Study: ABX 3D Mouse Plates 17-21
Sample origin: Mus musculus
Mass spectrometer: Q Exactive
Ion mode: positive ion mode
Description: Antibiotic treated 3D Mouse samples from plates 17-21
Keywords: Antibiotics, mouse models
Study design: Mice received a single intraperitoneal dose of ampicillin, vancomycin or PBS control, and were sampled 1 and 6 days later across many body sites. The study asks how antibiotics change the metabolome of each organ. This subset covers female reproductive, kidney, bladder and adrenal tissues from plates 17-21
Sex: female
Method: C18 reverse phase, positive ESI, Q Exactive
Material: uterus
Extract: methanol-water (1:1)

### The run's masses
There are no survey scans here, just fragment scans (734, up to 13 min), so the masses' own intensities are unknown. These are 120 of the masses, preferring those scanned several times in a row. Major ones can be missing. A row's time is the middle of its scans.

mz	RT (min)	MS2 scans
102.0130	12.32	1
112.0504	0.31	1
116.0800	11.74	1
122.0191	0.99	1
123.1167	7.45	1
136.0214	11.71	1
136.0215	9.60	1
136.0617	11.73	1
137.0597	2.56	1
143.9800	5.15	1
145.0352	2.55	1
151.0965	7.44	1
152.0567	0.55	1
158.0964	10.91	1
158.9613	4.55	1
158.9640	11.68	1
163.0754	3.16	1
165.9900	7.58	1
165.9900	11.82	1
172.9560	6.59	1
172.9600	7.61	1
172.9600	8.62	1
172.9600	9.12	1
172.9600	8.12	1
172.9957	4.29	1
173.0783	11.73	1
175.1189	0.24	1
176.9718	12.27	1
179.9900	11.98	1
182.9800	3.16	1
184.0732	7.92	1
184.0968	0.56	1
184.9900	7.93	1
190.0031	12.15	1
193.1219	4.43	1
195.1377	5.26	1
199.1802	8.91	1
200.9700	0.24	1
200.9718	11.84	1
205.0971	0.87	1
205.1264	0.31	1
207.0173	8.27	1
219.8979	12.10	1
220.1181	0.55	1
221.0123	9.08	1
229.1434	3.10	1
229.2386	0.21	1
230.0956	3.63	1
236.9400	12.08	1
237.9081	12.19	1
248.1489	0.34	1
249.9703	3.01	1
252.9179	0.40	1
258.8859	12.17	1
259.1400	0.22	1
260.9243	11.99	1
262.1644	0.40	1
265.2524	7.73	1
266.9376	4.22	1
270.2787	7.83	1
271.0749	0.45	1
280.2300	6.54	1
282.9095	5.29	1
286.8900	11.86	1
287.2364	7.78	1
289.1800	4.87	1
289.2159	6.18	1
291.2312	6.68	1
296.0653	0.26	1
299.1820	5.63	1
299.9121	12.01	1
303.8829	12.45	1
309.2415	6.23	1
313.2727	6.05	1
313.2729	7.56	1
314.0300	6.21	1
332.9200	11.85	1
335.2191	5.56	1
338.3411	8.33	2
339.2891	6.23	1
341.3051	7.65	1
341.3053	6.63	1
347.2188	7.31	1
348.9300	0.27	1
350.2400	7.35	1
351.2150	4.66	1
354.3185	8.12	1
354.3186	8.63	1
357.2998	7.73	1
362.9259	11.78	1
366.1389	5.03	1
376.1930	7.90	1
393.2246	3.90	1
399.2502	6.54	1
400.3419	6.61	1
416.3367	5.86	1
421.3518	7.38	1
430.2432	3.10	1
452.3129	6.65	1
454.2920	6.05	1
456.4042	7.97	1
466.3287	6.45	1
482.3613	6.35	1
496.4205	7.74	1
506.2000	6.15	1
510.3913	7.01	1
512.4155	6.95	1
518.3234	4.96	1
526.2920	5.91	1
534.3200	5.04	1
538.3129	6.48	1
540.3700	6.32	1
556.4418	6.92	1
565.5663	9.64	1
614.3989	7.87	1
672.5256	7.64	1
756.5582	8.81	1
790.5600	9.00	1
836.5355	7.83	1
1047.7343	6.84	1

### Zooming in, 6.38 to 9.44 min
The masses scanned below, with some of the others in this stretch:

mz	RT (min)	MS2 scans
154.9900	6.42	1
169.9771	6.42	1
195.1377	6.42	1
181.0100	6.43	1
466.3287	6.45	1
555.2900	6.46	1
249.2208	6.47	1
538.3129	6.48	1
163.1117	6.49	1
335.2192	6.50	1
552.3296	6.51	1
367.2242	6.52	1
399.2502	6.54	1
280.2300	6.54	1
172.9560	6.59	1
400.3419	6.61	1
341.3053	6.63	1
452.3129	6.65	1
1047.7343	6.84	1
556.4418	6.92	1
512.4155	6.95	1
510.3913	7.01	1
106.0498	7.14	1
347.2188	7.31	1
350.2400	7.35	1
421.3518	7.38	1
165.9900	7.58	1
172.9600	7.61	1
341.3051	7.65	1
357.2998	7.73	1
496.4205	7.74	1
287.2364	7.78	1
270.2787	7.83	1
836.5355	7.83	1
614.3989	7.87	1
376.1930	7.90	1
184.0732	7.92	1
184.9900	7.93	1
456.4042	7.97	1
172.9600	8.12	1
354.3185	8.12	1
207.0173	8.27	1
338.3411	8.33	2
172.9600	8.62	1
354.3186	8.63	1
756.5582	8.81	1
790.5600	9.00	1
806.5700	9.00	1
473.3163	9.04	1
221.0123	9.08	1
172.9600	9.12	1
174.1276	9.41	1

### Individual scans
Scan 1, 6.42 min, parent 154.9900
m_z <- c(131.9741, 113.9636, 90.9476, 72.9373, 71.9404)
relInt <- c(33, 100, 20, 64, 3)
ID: Reads as inorganic or metal-containing ion.

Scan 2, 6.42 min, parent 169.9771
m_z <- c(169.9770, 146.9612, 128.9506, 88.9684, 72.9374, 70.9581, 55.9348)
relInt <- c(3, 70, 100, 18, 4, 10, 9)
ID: Reads as inorganic or metal-containing ion.

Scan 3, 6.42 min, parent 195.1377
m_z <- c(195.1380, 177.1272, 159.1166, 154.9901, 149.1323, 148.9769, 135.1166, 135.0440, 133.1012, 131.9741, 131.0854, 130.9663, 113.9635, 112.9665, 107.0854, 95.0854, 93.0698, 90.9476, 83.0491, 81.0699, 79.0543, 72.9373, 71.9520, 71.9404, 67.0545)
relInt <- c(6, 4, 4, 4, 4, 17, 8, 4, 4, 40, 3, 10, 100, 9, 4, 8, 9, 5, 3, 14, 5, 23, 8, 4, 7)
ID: Ion C12H19O2+, likely [M+H]+ of C12H18O2; structure open. Much of the strong signal is not assigned to this ion.

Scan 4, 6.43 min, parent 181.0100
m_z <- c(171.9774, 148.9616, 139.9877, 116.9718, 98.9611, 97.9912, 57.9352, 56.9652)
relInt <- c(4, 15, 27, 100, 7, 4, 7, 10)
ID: Reads as inorganic or metal-containing ion.

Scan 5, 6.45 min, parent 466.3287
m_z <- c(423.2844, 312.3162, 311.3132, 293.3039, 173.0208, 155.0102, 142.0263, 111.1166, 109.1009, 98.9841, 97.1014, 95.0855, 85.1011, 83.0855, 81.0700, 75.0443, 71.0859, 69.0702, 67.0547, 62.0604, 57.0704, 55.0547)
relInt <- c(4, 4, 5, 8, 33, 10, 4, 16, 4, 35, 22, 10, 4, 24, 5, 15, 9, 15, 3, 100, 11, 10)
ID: Ion C23H49NO6P+, likely [M+H]+ of C23H48NO6P; structure open. Likely class: Glycerophospholipids.
Fragment ions:
- m/z 55.0547 C4H7+
- m/z 57.0704 C4H9+
- m/z 62.0604 C2H8NO+
- m/z 69.0702 C5H9+
- m/z 71.0859 C5H11+
- m/z 75.0443 C3H7O2+
- m/z 81.0700 C6H9+
- m/z 83.0855 C6H11+
- m/z 95.0855 C7H11+
- m/z 97.1014 C7H13+
- m/z 98.9841 H4O4P+
- m/z 109.1009 C8H13+
- m/z 111.1166 C8H15+
- m/z 155.0102 C3H8O5P+
- m/z 173.0208 C3H10O6P+

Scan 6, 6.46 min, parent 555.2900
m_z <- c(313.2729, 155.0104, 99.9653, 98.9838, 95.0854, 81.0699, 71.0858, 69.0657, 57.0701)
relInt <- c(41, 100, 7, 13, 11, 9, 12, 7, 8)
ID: A weak lead: LPI 16:0, C25H49O12P, [M+H-H2O]+.
Fragment ions:
- m/z 57.0701 C4H9+
- m/z 71.0858 C5H11+
- m/z 81.0699 C6H9+
- m/z 95.0854 C7H11+
- m/z 98.9838 H4O4P+
- m/z 155.0104 C3H8O5P+
- m/z 313.2729 C19H37O3+

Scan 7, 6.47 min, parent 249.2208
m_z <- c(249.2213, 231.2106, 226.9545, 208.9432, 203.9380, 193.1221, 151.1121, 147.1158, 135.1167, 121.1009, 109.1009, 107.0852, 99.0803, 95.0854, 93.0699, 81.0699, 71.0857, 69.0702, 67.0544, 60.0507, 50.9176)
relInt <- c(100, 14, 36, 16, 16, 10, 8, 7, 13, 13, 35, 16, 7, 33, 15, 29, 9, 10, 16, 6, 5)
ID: Ion formula C17H29O+; adduct and structure open.
Chance of each structure for C17H28O [M+H]+:
- 7% CC1=CCC(C2=CCC(C(C)(C)O)CC2)C1(C)C
- 6% CC1=CCC(C2=CCCC(C(C)(C)O)C2)C1(C)C
- 4% 2-hept-6-enyl-3-[(2E,5E)-octa-2,5-dienyl]oxirane, C=CCCCCCC1OC1CC=CCC=CCC
- 83% something else
Fragment ions:
- m/z 67.0544 C5H7+
- m/z 69.0702 C5H9+
- m/z 71.0857 C5H11+
- m/z 81.0699 C6H9+
- m/z 93.0699 C7H9+
- m/z 95.0854 C7H11+
- m/z 99.0803 C6H11O+
- m/z 107.0852 C8H11+
- m/z 109.1009 C8H13+
- m/z 121.1009 C9H13+
- m/z 135.1167 C10H15+
- m/z 147.1158 C11H15+
- m/z 151.1121 C10H15O+
- m/z 231.2106 C17H27+
- m/z 249.2213 C17H29O+ (precursor)

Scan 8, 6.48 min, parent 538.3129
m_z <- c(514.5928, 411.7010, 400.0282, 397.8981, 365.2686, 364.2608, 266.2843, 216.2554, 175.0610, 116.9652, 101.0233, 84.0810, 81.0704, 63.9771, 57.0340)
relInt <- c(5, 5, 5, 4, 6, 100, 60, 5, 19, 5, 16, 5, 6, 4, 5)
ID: A weak lead: PE O-20:2;O2, C25H48NO9P, [M+H]+.
Fragment ions:
- m/z 57.0340 C3H5O+
- m/z 81.0704 C6H9+
- m/z 84.0810 C5H10N+
- m/z 101.0233 C4H5O3+
- m/z 175.0610 C7H11O5+
- m/z 266.2843 C18H36N+
- m/z 364.2608 C18H39NO4P+
- m/z 365.2686 C22H37O4+

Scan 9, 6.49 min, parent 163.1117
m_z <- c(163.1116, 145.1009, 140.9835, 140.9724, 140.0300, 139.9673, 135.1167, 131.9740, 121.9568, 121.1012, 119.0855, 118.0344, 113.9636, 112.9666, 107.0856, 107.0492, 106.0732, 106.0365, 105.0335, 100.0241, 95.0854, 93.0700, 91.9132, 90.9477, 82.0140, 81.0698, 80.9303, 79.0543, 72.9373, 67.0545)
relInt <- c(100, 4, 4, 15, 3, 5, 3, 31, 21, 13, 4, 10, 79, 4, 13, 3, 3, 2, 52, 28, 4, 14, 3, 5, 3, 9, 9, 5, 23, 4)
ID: Best ion formula, uncertain: C11H15O+.

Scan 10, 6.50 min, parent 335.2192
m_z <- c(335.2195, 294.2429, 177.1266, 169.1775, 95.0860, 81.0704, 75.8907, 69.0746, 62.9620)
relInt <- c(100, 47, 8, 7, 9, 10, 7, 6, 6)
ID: Best ion formula, uncertain: C18H32NaO4+. Another ion of the same compound would help confirm this.

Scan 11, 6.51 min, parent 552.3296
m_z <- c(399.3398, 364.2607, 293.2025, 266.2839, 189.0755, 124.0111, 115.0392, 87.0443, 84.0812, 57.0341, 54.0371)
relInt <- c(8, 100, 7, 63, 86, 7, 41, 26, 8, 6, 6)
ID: Best ion formula, uncertain: C26H51NO9P+.
Fragment ions:
- m/z 57.0341 C3H5O+
- m/z 84.0812 C5H10N+
- m/z 87.0443 C4H7O2+
- m/z 115.0392 C5H7O3+
- m/z 189.0755 C8H13O5+
- m/z 266.2839 C18H36N+
- m/z 364.2607 C18H39NO4P+

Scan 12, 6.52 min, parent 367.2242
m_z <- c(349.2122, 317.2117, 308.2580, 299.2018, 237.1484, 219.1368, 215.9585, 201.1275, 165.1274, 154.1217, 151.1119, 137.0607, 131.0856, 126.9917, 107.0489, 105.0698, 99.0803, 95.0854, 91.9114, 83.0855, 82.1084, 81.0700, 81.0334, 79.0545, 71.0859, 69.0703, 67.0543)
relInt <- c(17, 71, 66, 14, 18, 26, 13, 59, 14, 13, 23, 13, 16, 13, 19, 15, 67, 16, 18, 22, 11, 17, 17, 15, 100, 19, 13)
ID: Best ion formula, uncertain: C22H32NaO3+. This scan alone may not settle the call.
Fragment ions:
- m/z 67.0543 C5H7+
- m/z 69.0703 C5H9+
- m/z 71.0859 C5H11+
- m/z 79.0545 C6H7+
- m/z 81.0334 C5H5O+
- m/z 81.0700 C6H9+
- m/z 83.0855 C6H11+
- m/z 95.0854 C7H11+
- m/z 99.0803 C6H11O+
- m/z 105.0698 C8H9+
- m/z 107.0489 C7H7O+
- m/z 131.0856 C10H11+
- m/z 151.1119 C10H15O+
- m/z 165.1274 C11H17O+
- m/z 201.1275 C14H17O+
- m/z 237.1484 C14H21O3+
- m/z 317.2117 C20H29O3+

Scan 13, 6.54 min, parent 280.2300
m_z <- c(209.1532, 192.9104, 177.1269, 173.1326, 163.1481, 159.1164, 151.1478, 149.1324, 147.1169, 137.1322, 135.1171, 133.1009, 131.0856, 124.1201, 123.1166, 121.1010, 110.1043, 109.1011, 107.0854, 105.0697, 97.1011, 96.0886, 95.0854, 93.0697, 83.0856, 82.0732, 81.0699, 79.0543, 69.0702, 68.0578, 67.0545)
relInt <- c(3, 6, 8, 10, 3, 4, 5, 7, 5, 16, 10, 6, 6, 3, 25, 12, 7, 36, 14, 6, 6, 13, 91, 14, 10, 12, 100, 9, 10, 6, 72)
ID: Small ions: 79.0543 C6H7+, 69.0702 C5H9+, 67.0545 C5H7+.

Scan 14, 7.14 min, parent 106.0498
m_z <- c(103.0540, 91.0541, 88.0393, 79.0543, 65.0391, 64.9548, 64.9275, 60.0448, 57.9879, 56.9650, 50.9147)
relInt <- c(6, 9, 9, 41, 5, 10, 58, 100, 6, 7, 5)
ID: [M+H]+ of C3H7NO3, probably SERINE, NC(CO)C(=O)O. This scan alone may not settle the call.
Chance of each structure for C3H7NO3 [M+H]+:
- 77% SERINE, NC(CO)C(=O)O
- 23% something else
Fragment ions:
- m/z 60.0448 C2H6NO+
- m/z 88.0393 C3H6NO2+

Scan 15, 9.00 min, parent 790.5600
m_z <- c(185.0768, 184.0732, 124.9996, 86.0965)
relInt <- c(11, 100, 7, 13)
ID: Ion C42H81NO10P+, likely [M+H]+ of C42H80NO10P; structure open.
Fragment ions:
- m/z 86.0965 C5H12N+
- m/z 124.9996 C2H6O4P+
- m/z 184.0732 C5H15NO4P+

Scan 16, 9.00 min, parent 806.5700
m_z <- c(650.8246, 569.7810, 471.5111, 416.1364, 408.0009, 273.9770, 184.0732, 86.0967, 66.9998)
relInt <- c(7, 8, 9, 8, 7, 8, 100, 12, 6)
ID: [M+H]+ of PC 38:6, C46H80NO8P (rule-based lipid annotation).
Fragment ions:
- m/z 86.0967 C5H12N+
- m/z 184.0732 C5H15NO4P+

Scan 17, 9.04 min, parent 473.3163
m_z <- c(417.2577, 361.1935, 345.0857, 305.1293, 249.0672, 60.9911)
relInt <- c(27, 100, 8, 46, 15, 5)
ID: Ion C29H46O3P+, likely [M+H]+ of C29H45O3P; structure open.
Chance of each structure for C29H45O3P [M+H]+:
- 25% CC(C)(C)c1ccc(OP(C)(=O)Oc2ccc(C(C)(C)C)cc2C(C)(C)C)c(C(C)(C)C)c1
- 14% bis(2,4-ditert-butylphenyl) methyl phosphite, COP(Oc1ccc(C(C)(C)C)cc1C(C)(C)C)Oc1ccc(C(C)(C)C)cc1C(C)(C)C
- 11% Cc1cc(C(C)(C)C)c(OP(O)Oc2ccc(C(C)(C)C)cc2C(C)(C)C)c(C(C)(C)C)c1
- 50% something else
Fragment ions:
- m/z 249.0672 C13H14O3P+
- m/z 305.1293 C17H22O3P+
- m/z 361.1935 C21H30O3P+

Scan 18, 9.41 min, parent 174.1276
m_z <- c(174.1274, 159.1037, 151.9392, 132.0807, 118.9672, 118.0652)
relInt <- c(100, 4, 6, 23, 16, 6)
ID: Ion C12H16N+, likely [M+H]+ of C12H15N; structure open.
Chance of each structure for C12H15N [M+H]+:
- 32% 2,2,4-Trimethyl-1,2-dihydroquinoline, CC1=CC(C)(C)Nc2ccccc21
- 68% something else
Fragment ions:
- m/z 118.0652 C8H8N+
- m/z 132.0807 C9H10N+
- m/z 159.1037 C11H13N+•
- m/z 174.1274 C12H16N+ (precursor)

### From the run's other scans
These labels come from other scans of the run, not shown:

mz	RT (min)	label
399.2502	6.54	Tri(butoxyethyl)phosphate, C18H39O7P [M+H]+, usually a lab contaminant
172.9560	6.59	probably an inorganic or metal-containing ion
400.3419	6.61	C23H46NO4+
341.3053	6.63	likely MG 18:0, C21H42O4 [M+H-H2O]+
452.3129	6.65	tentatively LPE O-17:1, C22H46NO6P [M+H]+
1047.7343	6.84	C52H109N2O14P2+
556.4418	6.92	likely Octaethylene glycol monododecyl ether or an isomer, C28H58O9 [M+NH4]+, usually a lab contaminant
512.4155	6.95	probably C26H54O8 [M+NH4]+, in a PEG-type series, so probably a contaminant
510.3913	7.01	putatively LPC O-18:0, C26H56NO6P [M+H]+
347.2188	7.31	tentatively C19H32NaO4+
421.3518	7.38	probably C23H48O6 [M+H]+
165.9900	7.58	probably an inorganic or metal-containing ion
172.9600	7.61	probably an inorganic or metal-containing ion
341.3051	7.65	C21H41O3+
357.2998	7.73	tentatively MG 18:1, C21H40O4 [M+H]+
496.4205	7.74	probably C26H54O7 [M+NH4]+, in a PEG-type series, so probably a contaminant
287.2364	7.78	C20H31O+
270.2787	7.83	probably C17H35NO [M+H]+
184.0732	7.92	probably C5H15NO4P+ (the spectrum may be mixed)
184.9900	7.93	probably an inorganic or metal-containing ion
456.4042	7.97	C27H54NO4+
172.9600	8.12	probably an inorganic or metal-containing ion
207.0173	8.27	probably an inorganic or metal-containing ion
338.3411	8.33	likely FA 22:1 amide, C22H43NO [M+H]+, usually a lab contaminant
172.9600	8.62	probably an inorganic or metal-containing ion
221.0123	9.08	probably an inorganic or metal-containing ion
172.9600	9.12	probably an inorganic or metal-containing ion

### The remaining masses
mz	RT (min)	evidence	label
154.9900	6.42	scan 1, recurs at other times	probably an inorganic or metal-containing ion (perhaps background, or a peak's tail)
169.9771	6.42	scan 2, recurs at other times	probably an inorganic or metal-containing ion (perhaps background, or a peak's tail)
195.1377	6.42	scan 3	probably C12H18O2 [M+H]+ (the spectrum may be mixed)
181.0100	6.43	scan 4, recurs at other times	probably an inorganic or metal-containing ion (perhaps background, or a peak's tail)
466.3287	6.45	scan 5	probably C23H48NO6P [M+H]+
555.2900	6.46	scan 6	tentatively LPI 16:0, C25H49O12P [M+H-H2O]+
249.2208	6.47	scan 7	C17H29O+
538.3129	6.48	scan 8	tentatively PE O-20:2;O2, C25H48NO9P [M+H]+
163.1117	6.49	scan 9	tentatively C11H15O+
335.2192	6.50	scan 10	tentatively C18H32NaO4+
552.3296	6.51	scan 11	tentatively C26H51NO9P+
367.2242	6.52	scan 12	tentatively C22H32NaO3+
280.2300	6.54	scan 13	not assigned
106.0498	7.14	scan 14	likely SERINE, C3H7NO3 [M+H]+
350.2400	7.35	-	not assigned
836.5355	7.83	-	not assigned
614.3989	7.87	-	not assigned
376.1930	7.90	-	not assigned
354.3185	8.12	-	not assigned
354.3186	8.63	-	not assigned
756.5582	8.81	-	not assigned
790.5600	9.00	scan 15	probably C42H80NO10P [M+H]+
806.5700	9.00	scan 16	PC 38:6, C46H80NO8P [M+H]+
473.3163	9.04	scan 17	probably C29H45O3P [M+H]+
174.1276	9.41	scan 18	probably C12H15N [M+H]+